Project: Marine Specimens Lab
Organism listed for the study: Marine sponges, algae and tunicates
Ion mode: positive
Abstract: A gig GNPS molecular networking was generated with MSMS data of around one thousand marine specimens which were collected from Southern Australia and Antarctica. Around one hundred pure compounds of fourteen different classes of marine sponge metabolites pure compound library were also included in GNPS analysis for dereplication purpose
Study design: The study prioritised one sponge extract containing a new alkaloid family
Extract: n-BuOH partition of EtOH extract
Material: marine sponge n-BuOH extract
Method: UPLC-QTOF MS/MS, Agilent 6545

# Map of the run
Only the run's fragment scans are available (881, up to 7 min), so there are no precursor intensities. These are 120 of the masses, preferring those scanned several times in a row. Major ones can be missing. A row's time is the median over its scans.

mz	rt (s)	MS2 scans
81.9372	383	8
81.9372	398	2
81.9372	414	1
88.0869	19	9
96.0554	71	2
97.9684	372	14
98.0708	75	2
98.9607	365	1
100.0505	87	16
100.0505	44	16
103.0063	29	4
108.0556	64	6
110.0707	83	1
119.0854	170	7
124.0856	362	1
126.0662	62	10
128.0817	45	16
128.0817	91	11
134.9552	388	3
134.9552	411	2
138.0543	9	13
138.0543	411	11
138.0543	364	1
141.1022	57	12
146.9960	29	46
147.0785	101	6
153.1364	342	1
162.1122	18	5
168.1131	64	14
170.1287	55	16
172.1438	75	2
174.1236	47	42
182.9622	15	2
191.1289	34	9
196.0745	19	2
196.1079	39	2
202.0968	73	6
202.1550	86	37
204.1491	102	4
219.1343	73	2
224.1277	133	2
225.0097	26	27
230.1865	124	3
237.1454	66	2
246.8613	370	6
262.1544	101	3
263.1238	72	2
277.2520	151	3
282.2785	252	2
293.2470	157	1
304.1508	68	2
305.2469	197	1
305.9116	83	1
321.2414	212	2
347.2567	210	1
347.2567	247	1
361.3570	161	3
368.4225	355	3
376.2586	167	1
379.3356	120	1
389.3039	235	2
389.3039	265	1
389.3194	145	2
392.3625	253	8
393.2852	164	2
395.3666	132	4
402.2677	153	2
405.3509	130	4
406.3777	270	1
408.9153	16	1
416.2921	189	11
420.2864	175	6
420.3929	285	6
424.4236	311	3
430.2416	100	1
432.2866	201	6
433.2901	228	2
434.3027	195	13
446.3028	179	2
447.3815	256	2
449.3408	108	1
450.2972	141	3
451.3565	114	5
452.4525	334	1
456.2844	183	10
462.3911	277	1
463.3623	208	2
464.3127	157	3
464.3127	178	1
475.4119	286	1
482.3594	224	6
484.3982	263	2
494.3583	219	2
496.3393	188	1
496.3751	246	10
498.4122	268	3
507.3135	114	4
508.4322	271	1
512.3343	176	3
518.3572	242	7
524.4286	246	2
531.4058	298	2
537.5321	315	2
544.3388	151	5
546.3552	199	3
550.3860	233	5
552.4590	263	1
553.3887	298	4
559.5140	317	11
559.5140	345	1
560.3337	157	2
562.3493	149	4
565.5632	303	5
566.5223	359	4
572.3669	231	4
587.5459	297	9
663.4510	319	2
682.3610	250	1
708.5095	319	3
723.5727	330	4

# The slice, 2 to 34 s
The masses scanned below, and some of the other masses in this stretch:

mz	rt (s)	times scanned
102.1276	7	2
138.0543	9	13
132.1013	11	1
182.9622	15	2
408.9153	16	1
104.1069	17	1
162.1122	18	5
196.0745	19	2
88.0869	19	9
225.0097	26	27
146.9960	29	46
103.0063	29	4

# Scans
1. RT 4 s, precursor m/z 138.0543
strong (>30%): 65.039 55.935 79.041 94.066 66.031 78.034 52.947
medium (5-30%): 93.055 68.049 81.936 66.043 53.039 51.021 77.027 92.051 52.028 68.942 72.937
The ion is C7H8NO2+. Class: Pyridines and derivatives.
Fragment ions:
  94.066 C6H8N+ loss of CO2
  78.034 C5H4N+ loss of C2H4O2
  68.049 C4H6N+ loss of C3H2O2
  65.039 C5H5+ loss of C2H3NO2
  53.039 C4H5+ loss of C3H3NO2

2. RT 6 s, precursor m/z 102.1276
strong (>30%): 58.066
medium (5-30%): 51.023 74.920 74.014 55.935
Likely formula C6H15N ([M+H]+, ion C6H16N+). Class: Organonitrogen compounds.
Possible structures for C6H15N [M+H]+ (probability):
  0.37 Triethylamine, CCN(CC)CC
  0.10 1,3-Dimethylbutylamine, CC(C)CC(C)N
  0.10 Dipropylamine, CCCNCCC
  0.09 N,N-dimethylbutylamine, CCCCN(C)C
  0.34 not listed
Fragment ions:
  58.066 C3H8N+ loss of C3H8

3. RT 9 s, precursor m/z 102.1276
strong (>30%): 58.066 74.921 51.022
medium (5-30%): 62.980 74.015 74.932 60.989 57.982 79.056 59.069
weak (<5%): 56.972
The ion is C6H16N+. This scan alone may not settle the call.

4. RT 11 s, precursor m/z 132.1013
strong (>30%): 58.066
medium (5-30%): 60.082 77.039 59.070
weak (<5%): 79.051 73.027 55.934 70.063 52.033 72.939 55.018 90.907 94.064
The ion is C6H14NO2+. This scan alone may not settle the call.
Possible structures (probability):
  0.26 Alanine betaine, CC(C(=O)[O-])[N+](C)(C)C as [M+H]+
  0.05 (2-methoxy-2-oxoethyl)-trimethylazanium, COC(=O)C[N+](C)(C)C as [M]+
  0.04 Beta-alanine betaine, C[N+](C)(C)CCC(=O)[O-] as [M+H]+
  0.03 (3-hydroxy-2-oxopropyl)-trimethylazanium, C[N+](C)(C)CC(=O)CO as [M]+
  0.62 not listed
Fragment ions:
  60.082 C3H10N+ loss of C3H4O2
  58.066 C3H8N+ loss of C3H6O2

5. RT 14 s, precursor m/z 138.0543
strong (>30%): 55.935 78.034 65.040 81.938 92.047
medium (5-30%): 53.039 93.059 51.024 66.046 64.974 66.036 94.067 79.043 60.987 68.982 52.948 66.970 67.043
The ion is C7H8NO2+. This scan alone may not settle the call.

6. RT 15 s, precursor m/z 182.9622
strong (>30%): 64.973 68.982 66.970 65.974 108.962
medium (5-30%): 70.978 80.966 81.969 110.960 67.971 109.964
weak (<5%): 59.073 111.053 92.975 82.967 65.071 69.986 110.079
Reads as inorganic or metal-containing ion.

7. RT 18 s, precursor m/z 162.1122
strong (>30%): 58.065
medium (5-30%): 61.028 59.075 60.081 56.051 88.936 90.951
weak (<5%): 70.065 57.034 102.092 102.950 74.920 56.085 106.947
The ion is C7H16NO3+.
Possible structures for C7H16NO3 [M]+ (probability):
  0.14 C[N+](C)(C)CC(=O)OCCO (in silico)
  0.10 (2-hydroxy-3-methoxy-3-oxopropyl)-trimethylazanium, COC(=O)C(O)C[N+](C)(C)C
  0.76 not listed
Fragment ions:
  70.065 C4H8N+ loss of C3H8O3
  61.028 C2H5O2+
  60.081 C3H10N+
  58.065 C3H8N+

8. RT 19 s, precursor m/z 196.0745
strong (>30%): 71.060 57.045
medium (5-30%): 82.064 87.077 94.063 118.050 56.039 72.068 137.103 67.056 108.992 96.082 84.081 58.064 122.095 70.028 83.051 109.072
By mass alone: 118.050 C4H8NO3+, 84.081 C5H10N+, 71.060 C3H7N2+, 58.064 C3H8N+, 57.045 C2H5N2+. Candidate ion formulas, none certain: C5H14N3O3S+, score 0.14. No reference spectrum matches.

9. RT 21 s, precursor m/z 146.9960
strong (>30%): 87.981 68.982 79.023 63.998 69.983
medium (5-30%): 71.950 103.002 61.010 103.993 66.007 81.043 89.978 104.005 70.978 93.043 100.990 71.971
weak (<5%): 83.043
Reads as inorganic or metal-containing ion. This scan alone may not settle the call.

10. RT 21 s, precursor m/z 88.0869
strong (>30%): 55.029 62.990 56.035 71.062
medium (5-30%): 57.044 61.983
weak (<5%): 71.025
Precursor loses CH5N to 57.044. By mass alone: 57.044 C2H5N2+. Formula: undetermined. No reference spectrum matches.

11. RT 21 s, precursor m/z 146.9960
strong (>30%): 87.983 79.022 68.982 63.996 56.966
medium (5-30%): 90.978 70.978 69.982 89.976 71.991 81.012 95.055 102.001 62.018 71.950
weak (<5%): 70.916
Reads as inorganic or metal-containing ion. This scan alone may not settle the call.

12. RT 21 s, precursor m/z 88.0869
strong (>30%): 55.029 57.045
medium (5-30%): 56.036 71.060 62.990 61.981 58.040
Likely formula C3H9N3 ([M+H]+, ion C3H10N3+). Some main peaks are unassigned, so the spectrum may be mixed.

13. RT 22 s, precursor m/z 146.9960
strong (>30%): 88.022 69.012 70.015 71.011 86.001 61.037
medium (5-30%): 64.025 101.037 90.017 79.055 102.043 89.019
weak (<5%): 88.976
Reads as inorganic or metal-containing ion. This scan alone may not settle the call.

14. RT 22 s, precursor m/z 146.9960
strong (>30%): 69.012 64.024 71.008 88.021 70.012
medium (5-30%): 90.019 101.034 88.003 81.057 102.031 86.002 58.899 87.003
Reads as inorganic or metal-containing ion. This scan alone may not settle the call.

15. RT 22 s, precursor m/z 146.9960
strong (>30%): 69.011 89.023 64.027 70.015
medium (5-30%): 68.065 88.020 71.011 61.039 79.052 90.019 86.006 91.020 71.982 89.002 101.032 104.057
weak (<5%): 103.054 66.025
Reads as inorganic or metal-containing ion. This scan alone may not settle the call.

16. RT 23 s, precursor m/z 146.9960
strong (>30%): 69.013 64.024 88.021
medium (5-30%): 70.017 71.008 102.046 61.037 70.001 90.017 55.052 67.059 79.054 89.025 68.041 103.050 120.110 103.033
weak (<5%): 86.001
Reads as inorganic or metal-containing ion. This scan alone may not settle the call.

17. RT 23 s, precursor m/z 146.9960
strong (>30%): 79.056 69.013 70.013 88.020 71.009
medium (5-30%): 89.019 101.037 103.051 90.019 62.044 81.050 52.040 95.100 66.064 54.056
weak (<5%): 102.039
Reads as inorganic or metal-containing ion. This scan alone may not settle the call.

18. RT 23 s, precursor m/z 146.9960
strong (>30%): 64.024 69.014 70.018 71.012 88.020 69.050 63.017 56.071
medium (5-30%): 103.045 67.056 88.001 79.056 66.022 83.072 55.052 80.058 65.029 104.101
Reads as inorganic or metal-containing ion. This scan alone may not settle the call.

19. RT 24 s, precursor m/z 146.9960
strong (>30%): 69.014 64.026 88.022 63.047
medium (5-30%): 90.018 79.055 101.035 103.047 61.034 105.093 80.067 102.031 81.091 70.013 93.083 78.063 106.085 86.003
Reads as inorganic or metal-containing ion. This scan alone may not settle the call.

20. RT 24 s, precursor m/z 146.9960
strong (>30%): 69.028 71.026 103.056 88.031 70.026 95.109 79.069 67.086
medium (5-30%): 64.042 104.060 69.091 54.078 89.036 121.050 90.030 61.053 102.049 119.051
Reads as inorganic or metal-containing ion. This scan alone may not settle the call.

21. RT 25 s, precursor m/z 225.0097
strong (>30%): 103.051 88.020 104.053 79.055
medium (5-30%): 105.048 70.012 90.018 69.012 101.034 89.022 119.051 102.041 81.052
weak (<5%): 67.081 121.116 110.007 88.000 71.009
Candidate ion formulas, none certain: C7H10KN2O2S+, score 0.36. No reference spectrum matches.

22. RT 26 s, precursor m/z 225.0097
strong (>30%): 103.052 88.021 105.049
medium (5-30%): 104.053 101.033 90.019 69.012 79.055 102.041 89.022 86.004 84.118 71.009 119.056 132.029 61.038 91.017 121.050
By mass alone: 101.033 C3H5N2O2+. Formula: undetermined. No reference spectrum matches.

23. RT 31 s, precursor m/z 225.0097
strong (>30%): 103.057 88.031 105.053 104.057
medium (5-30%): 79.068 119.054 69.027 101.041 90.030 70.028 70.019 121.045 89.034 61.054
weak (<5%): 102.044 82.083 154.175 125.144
By mass alone: 70.028 C3H4NO+. Formula: undetermined. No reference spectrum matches.

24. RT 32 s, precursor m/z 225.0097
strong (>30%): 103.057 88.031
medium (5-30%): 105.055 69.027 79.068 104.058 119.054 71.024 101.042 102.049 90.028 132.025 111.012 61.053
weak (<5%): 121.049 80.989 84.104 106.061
By mass alone: 71.024 C2H3N2O+. Formula: undetermined. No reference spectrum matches.

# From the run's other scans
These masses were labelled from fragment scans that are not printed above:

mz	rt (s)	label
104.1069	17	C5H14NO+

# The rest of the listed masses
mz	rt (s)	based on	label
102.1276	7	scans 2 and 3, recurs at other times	probably C6H15N [M+H]+ (perhaps background, or a peak's tail)
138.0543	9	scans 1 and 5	C7H8NO2+
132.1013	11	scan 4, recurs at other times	probably C6H14NO2+ (perhaps background, or a peak's tail)
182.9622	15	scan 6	probably an inorganic or metal-containing ion
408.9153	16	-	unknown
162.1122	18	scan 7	C7H16NO3+
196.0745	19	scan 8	unknown
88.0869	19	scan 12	probably C3H9N3 [M+H]+ (the spectrum may be mixed)
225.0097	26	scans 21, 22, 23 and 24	unknown
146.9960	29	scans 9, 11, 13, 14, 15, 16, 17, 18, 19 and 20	probably an inorganic or metal-containing ion
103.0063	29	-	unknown